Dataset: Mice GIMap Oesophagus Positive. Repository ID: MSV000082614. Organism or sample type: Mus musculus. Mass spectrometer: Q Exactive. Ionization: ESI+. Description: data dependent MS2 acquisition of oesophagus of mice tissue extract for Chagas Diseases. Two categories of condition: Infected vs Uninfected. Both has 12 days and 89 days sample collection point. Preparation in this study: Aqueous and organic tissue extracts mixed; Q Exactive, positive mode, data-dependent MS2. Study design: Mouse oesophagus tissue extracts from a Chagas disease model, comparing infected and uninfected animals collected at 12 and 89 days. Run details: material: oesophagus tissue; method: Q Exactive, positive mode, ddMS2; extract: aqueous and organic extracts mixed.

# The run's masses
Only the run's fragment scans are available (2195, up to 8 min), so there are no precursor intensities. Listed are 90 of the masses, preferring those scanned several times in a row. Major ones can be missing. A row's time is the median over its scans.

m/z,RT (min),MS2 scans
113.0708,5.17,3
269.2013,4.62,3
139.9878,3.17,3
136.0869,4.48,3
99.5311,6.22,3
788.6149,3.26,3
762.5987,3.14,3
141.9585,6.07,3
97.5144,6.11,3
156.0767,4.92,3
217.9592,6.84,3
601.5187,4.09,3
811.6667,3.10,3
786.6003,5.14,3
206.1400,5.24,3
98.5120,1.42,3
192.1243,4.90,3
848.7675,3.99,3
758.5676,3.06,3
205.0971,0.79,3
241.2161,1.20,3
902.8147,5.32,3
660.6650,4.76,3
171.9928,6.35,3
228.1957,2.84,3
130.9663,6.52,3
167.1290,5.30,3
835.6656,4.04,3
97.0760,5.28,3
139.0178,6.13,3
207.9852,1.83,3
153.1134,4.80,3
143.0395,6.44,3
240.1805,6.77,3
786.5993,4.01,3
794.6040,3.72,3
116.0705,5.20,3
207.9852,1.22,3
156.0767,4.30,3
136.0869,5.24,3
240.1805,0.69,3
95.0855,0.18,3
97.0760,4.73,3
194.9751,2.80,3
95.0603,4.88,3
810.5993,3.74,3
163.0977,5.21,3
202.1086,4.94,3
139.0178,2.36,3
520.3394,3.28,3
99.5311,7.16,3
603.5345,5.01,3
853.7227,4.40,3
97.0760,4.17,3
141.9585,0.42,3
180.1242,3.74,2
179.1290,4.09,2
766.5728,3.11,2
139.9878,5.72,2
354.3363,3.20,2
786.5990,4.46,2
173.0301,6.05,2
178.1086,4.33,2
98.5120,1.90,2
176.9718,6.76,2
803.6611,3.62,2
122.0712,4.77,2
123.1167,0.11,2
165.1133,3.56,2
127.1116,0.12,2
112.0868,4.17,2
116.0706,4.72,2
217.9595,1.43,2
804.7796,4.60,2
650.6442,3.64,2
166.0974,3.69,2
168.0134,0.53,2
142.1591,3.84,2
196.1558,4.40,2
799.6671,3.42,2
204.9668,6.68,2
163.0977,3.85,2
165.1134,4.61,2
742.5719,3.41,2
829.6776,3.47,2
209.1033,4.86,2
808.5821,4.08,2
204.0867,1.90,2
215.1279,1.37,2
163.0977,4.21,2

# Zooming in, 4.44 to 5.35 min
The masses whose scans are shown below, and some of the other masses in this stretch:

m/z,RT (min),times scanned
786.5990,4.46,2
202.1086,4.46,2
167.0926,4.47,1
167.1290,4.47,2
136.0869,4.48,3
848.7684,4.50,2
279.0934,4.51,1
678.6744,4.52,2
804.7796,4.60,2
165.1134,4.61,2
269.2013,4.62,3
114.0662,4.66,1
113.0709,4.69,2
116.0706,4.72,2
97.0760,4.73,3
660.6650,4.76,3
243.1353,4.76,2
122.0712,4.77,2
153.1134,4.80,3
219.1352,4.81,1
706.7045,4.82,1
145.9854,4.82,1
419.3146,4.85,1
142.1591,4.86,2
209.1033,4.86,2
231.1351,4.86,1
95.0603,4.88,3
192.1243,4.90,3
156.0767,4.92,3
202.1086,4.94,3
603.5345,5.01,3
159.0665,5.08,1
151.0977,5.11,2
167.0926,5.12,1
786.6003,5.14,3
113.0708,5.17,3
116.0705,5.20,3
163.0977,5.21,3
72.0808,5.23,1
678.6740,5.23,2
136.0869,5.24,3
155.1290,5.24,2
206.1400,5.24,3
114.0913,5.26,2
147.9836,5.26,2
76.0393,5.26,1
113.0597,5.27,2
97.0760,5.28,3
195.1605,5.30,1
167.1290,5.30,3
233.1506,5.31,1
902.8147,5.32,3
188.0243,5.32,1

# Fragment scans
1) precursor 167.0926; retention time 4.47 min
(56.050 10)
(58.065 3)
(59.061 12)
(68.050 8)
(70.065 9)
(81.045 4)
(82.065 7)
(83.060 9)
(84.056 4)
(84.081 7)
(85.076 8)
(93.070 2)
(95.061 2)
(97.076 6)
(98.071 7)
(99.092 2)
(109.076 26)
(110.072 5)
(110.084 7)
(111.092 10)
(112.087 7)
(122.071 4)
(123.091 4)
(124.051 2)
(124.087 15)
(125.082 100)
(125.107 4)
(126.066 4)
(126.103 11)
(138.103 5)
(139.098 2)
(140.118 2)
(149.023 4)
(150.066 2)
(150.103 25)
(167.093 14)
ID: Likely formula C7H10N4O ([M+H]+, ion C7H11N4O+). Confidence 0.89. Likely class: Organonitrogen compounds.
Candidates for C7H10N4O [M+H]+, with the chance of each: CC(=O)Nc1nc(C)nc(C)n1 (in silico) (0.09); CC(=O)Nc1nnc(C)c(C)n1 (in silico) (0.05); N-(4-amino-2-methylpyrimidin-5-yl)acetamide, CC(=O)Nc1cnc(C)nc1N (0.04); something else (0.82)
Assigned peaks: 167.093: C7H11N4O+ precursor; 125.082: C5H9N4+ loss of C2H2O; 124.087: C6H10N3+ loss of HNCO; 112.087: C5H10N3+ loss of C2HNO; 111.092: C6H11N2+ loss of CN2O; 110.072: C5H8N3+ loss of C2H3NO; 109.076: C6H9N2+ loss of CH2N2O; 98.071: C4H8N3+ loss of C3H3NO; 97.076: C5H9N2+ loss of C2H2N2O; 85.076: C4H9N2+ loss of C3H2N2O; 84.081: C5H10N+ loss of C2HN3O; 84.056: C3H6N3+ loss of C4H5NO; 83.060: C4H7N2+ loss of C3H4N2O; 82.065: C5H8N+ loss of C2H3N3O; 70.065: C4H8N+ loss of C3H3N3O; 68.050: C4H6N+ loss of C3H5N3O; 59.061: C2H7N2+; 56.050: C3H6N+

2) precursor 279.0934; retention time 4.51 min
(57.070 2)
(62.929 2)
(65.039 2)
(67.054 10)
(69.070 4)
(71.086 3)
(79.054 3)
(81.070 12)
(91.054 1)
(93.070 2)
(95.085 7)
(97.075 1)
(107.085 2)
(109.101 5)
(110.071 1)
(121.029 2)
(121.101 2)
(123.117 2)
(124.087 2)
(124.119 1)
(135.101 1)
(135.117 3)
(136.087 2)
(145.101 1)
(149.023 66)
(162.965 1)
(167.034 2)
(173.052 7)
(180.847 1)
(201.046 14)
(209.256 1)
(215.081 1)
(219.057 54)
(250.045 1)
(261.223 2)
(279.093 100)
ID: Ion formula probably C18H16OP+.

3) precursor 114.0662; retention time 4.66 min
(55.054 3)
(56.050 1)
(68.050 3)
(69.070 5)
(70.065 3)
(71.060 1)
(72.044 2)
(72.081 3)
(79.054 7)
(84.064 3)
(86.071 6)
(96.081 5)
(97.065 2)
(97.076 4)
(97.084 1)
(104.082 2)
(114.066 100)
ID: The ion is C4H8N3O+.

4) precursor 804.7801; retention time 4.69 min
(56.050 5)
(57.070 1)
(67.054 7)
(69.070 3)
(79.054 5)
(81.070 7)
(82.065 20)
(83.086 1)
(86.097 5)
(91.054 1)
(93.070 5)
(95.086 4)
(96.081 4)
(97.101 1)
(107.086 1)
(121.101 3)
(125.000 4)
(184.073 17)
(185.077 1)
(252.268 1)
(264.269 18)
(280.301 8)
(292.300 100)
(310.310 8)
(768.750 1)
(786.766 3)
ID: Ion formula probably C52H102NO4+. A better scan would help confirm this. Confidence 0.74.
Assigned peaks: 310.310: C20H40NO+; 292.300: C20H38N+; 280.301: C19H38N+; 264.269: C18H34N+; 96.081: C6H10N+; 93.070: C7H9+; 86.097: C5H12N+; 82.065: C5H8N+; 81.070: C6H9+; 79.054: C6H7+; 67.054: C5H7+; 56.050: C3H6N+

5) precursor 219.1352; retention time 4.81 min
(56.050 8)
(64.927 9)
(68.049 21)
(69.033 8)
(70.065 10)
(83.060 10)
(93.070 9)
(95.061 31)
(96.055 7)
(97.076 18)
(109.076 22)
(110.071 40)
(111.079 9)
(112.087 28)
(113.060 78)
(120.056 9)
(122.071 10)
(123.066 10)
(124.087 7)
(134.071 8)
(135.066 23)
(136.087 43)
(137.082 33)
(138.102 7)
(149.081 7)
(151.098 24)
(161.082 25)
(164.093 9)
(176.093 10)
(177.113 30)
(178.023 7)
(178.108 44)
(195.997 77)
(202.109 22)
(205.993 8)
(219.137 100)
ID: The ion at 110.071 would be the monomer if this is a proton-bound dimer. Precursor loses NH3 to 202.109. Fragments with one fitting formula: 164.093 C7H10N5+, 161.082 C8H9N4+, 151.098 C7H11N4+, 138.102 C7H12N3+, 137.082 C6H9N4+, 136.087 C7H10N3+, 135.066 C6H7N4+, 134.071 C7H8N3+, 124.087 C6H10N3+, 123.066 C5H7N4+, 122.071 C6H8N3+, 120.056 C6H6N3+, 113.060 C6H9O2+, 112.087 C5H10N3+, 110.071 C5H8N3+, 97.076 C5H9N2+, 96.055 C4H6N3+, 93.070 C7H9+, 83.060 C4H7N2+, 70.065 C4H8N+, 69.033 C4H5O+, 68.049 C4H6N+, 56.050 C3H6N+. Formula: undetermined. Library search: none.

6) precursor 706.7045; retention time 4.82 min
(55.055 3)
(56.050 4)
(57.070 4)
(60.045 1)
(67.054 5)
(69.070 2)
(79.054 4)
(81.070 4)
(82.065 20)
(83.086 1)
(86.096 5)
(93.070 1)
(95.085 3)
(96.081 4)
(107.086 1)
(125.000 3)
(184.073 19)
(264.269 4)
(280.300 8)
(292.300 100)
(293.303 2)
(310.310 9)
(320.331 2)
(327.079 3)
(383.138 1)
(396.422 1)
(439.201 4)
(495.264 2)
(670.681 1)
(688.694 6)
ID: A weak lead: Cer 46:1;O2, C46H91NO3, [M+H]+. Confidence 0.60.
Assigned peaks: 310.310: C20H40NO+; 292.300: C20H38N+; 280.300: C19H38N+; 96.081: C6H10N+; 86.096: C5H12N+; 82.065: C5H8N+; 67.054: C5H7+; 57.070: C4H9+

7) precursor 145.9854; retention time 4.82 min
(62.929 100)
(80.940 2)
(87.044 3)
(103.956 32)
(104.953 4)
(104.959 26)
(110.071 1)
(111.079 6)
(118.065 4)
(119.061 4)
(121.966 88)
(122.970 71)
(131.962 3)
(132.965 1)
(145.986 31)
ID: Likely inorganic or metal-containing ion. Confidence 0.80.

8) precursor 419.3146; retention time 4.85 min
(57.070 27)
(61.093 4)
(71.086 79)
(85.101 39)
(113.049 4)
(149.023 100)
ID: Tentative formulas, best first: C26H43O4+ 0.74. Top candidate: [M+H]+ of C26H42O4. Assuming C26H43O4+: assigned product ions: 149.023 C8H5O3+, 85.101 C6H13+, 71.086 C5H11+, 57.070 C4H9+. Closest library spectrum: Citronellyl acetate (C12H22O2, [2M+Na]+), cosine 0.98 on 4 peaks; too weak to name it.

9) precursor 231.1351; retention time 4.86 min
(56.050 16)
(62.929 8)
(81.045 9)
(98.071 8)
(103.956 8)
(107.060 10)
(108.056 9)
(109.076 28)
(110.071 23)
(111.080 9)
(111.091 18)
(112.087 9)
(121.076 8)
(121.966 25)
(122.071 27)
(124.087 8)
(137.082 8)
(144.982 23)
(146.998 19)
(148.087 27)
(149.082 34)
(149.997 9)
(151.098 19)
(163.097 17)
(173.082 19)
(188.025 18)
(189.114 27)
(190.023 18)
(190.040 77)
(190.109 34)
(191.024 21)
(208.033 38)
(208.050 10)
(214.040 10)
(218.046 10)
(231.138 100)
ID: Fragments with one fitting formula: 173.082 C9H9N4+, 151.098 C7H11N4+, 148.087 C8H10N3+, 137.082 C6H9N4+, 124.087 C6H10N3+, 122.071 C6H8N3+, 112.087 C5H10N3+, 111.091 C6H11N2+, 110.071 C5H8N3+, 109.076 C6H9N2+, 108.056 C5H6N3+, 98.071 C4H8N3+, 81.045 C4H5N2+, 56.050 C3H6N+. Formula: undetermined. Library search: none.

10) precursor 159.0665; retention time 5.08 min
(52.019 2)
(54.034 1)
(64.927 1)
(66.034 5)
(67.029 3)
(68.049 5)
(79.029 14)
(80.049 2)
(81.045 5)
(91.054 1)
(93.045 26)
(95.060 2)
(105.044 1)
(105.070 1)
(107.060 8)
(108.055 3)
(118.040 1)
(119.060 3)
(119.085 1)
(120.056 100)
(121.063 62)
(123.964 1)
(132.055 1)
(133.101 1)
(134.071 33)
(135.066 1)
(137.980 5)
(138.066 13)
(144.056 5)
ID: Ion formula probably C8H7N4+. The call may need more than this one scan. Confidence 0.79.
Assigned peaks: 120.056: C6H6N3+ loss of C2HN; 93.045: C5H5N2+ loss of C3H2N2; 81.045: C4H5N2+ loss of C4H2N2; 79.029: C4H3N2+ loss of C4H4N2; 66.034: C4H4N+ loss of C4H3N3

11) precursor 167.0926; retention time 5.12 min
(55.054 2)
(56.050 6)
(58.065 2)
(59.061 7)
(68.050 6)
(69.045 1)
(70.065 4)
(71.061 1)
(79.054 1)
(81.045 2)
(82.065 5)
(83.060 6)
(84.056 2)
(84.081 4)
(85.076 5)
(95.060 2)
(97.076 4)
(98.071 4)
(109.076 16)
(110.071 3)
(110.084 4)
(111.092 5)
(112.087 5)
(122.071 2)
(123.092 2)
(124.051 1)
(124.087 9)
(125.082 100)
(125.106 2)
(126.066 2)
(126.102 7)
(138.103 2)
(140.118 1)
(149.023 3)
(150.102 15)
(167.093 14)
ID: Likely formula C7H10N4O ([M+H]+, ion C7H11N4O+). Confidence 0.90. Likely class: Organonitrogen compounds.
Candidates for C7H10N4O [M+H]+, with the chance of each: CC(=O)Nc1nc(C)nc(C)n1 (in silico) (0.09); CC(=O)Nc1nnc(C)c(C)n1 (in silico) (0.05); N-(4-amino-2-methylpyrimidin-5-yl)acetamide, CC(=O)Nc1cnc(C)nc1N (0.04); something else (0.82)
Assigned peaks: 167.093: C7H11N4O+ precursor; 125.082: C5H9N4+ loss of C2H2O; 124.087: C6H10N3+ loss of HNCO; 112.087: C5H10N3+ loss of C2HNO; 111.092: C6H11N2+ loss of CN2O; 109.076: C6H9N2+ loss of CH2N2O; 97.076: C5H9N2+ loss of C2H2N2O; 85.076: C4H9N2+ loss of C3H2N2O; 83.060: C4H7N2+ loss of C3H4N2O; 82.065: C5H8N+ loss of C2H3N3O; 70.065: C4H8N+ loss of C3H3N3O; 68.050: C4H6N+ loss of C3H5N3O; 59.061: C2H7N2+; 56.050: C3H6N+

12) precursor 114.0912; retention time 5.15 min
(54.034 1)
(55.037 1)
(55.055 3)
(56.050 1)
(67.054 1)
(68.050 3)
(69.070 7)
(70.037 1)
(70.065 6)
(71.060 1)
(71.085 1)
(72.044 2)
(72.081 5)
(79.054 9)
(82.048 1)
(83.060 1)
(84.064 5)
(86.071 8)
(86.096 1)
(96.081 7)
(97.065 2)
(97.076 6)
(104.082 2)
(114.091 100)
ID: Likely formula C6H11NO ([M+H]+, ion C6H12NO+). Confidence 0.81.
Candidates, with the chance of each: Caprolactam, OC1=NCCCCC1 as [M+H]+ (0.09); Leucine, CC(C)CC(N)C(=O)O as [M+H-H2O]+ (0.05); Cyclohexanone oxime, ON=C1CCCCC1 as [M+H]+ (0.03); something else (0.83)
Assigned peaks: 114.091: C6H12NO+ precursor; 97.065: C6H9O+ loss of NH3; 96.081: C6H10N+ loss of H2O; 86.096: C5H12N+ loss of CO; 79.054: C6H7+ loss of H2O + NH3; 72.081: C4H10N+ loss of C2H2O; 72.044: C3H6NO+ loss of C3H6; 71.085: C5H11+ loss of HNCO; 70.065: C4H8N+ loss of C2H4O; 69.070: C5H9+ loss of CH3NO; 68.050: C4H6N+ loss of C2H6O; 67.054: C5H7+ loss of CH5NO; 56.050: C3H6N+ loss of C3H6O; 55.055: C4H7+ loss of C2H5NO; 54.034: C3H4N+ loss of C3H8O

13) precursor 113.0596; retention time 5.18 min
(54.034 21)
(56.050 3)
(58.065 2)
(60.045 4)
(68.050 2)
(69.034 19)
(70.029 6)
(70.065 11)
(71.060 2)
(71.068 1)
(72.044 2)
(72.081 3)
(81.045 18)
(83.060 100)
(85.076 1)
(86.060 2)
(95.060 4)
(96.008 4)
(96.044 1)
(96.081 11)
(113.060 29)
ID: Fragments with one fitting formula: 83.060 C4H7N2+, 81.045 C4H5N2+, 70.029 C3H4NO+, 69.034 C4H5O+, 54.034 C3H4N+. Formula: undetermined. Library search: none.

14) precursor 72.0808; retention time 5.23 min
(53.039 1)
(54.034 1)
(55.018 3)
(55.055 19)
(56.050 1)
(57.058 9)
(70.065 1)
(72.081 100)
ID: Likely formula C4H9N ([M+H]+, ion C4H10N+). Confidence 0.90.
Candidates, with the chance of each: Pyrrolidine, C1CCNC1 as [M+H]+ (0.24); 1-amino-2-methylpropan-2-ol, CC(C)(O)CN as [M+H-H2O]+ (0.05); something else (0.71)
Assigned peaks: 72.081: C4H10N+ precursor; 56.050: C3H6N+ loss of CH4; 55.055: C4H7+ loss of NH3

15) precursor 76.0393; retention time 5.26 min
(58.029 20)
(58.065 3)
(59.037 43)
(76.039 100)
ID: Likely formula C2H5NO2 ([M+H]+, ion C2H6NO2+). A better scan would help confirm this. Confidence 0.92.
Candidates for C2H5NO2 [M+H]+, with the chance of each: aci-nitroethane, CC=[N+]([O-])O (0.19); Acetohydroxamic acid, CC(=O)NO (0.10); N-hydroxy-N-methylformamide, CN(O)C=O (0.04); N-methoxymethanimine oxide, C=[N+]([O-])OC (0.03); something else (0.64)
Assigned peaks: 76.039: C2H6NO2+ precursor; 58.029: C2H4NO+ loss of H2O

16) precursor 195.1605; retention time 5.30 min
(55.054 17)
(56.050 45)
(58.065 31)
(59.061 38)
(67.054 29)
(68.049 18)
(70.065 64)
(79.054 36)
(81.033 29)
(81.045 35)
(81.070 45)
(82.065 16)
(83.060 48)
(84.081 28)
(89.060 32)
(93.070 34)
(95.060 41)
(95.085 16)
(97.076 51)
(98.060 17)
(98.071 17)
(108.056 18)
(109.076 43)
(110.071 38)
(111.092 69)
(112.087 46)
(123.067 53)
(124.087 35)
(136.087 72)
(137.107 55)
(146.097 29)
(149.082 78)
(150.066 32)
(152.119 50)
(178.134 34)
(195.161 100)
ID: Ion formula probably C10H19N4+. Confidence 0.75.
Assigned peaks: 195.161: C10H19N4+ precursor; 178.134: C10H16N3+ loss of NH3; 152.119: C8H14N3+ loss of C2H5N; 137.107: C8H13N2+ loss of C2H6N2; 136.087: C7H10N3+ loss of C3H9N; 124.087: C6H10N3+ loss of C4H9N; 123.067: C5H7N4+ loss of C5H12; 112.087: C5H10N3+ loss of C5H9N; 111.092: C6H11N2+ loss of C4H8N2; 110.071: C5H8N3+ loss of C5H11N; 109.076: C6H9N2+ loss of C4H10N2; 108.056: C5H6N3+ loss of C5H13N; 98.071: C4H8N3+ loss of C6H11N; 97.076: C5H9N2+ loss of C5H10N2; 95.085: C7H11+; 95.060: C5H7N2+; 93.070: C7H9+; 84.081: C5H10N+; 83.060: C4H7N2+; 82.065: C5H8N+; 81.070: C6H9+; 81.045: C4H5N2+; 79.054: C6H7+; 70.065: C4H8N+; 68.049: C4H6N+; 67.054: C5H7+; 59.061: C2H7N2+; 58.065: C3H8N+; 56.050: C3H6N+; 55.054: C4H7+

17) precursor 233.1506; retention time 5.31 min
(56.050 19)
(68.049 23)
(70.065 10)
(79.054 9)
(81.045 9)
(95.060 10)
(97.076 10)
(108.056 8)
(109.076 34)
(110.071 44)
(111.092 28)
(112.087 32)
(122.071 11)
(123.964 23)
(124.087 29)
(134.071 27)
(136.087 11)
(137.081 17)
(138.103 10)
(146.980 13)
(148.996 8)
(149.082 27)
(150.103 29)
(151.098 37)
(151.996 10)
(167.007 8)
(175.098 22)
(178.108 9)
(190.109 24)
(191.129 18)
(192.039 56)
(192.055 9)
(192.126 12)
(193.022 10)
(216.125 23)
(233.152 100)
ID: The ion is C11H17N6+. Another ion of the same compound would help confirm this. Confidence 0.97.
Assigned peaks: 233.152: C11H17N6+ precursor; 216.125: C11H14N5+ loss of NH3; 191.129: C10H15N4+ loss of CH2N2; 190.109: C9H12N5+ loss of C2H5N; 178.108: C8H12N5+ loss of C3H5N; 175.098: C9H11N4+ loss of C2H6N2; 151.098: C7H11N4+ loss of C4H6N2; 150.103: C8H12N3+ loss of C3H5N3; 149.082: C7H9N4+ loss of C4H8N2; 138.103: C7H12N3+ loss of C4H5N3; 137.081: C6H9N4+ loss of C5H8N2; 136.087: C7H10N3+ loss of C4H7N3; 134.071: C7H8N3+ loss of C4H9N3; 124.087: C6H10N3+; 122.071: C6H8N3+; 112.087: C5H10N3+; 111.092: C6H11N2+; 110.071: C5H8N3+; 109.076: C6H9N2+; 108.056: C5H6N3+; 97.076: C5H9N2+; 95.060: C5H7N2+; 81.045: C4H5N2+; 79.054: C6H7+; 70.065: C4H8N+; 68.049: C4H6N+; 56.050: C3H6N+

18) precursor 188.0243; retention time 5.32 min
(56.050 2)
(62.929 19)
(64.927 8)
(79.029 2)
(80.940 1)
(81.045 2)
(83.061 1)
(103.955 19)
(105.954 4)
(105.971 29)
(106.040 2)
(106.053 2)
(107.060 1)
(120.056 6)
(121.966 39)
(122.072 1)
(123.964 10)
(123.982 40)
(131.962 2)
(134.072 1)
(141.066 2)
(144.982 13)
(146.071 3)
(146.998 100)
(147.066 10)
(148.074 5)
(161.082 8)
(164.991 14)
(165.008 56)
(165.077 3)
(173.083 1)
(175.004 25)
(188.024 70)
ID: Reads as iron adduct ion (FeC5H12N2O2+). A better scan would help confirm this. Confidence 0.79.

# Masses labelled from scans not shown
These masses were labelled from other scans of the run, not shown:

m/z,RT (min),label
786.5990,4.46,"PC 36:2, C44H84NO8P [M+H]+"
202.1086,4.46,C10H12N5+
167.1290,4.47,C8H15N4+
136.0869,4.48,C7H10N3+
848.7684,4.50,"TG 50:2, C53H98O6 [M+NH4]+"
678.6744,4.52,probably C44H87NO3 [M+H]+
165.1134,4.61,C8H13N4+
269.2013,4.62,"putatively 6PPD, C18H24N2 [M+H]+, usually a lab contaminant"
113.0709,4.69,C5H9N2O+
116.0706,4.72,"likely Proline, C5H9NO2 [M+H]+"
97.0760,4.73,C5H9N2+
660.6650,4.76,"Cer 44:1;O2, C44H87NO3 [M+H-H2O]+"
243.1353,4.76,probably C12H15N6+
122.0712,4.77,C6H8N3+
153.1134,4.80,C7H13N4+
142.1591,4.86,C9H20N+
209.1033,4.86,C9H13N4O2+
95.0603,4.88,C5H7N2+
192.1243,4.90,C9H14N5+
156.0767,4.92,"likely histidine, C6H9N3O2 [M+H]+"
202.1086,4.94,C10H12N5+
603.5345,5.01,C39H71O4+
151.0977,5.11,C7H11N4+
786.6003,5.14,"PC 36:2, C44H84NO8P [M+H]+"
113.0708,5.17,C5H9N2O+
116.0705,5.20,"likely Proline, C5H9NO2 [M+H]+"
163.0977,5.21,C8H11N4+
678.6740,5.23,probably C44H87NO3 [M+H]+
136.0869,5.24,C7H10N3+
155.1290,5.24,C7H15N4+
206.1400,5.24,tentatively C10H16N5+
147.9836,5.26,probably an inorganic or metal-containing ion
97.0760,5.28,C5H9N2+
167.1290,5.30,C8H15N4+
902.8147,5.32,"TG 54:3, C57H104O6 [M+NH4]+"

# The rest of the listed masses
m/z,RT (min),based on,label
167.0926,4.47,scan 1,probably C7H10N4O [M+H]+
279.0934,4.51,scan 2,tentatively C18H16OP+
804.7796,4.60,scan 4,tentatively C52H102NO4+
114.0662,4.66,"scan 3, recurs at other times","probably C4H8N3O+ (perhaps background, or a peak's tail)"
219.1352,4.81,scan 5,unknown
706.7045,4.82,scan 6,"tentatively Cer 46:1;O2, C46H91NO3 [M+H]+"
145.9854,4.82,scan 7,probably an inorganic or metal-containing ion
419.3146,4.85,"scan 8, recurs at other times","unknown (perhaps background, or a peak's tail)"
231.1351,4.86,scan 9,unknown
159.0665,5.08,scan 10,tentatively C8H7N4+
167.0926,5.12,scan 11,probably C7H10N4O [M+H]+
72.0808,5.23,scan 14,probably C4H9N [M+H]+
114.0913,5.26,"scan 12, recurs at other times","probably C6H11NO [M+H]+ (perhaps background, or a peak's tail)"
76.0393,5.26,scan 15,probably C2H5NO2 [M+H]+
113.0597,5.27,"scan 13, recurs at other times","unknown (perhaps background, or a peak's tail)"
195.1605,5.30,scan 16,tentatively C10H19N4+
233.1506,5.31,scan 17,probably C11H17N6+
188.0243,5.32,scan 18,probably an iron adduct ion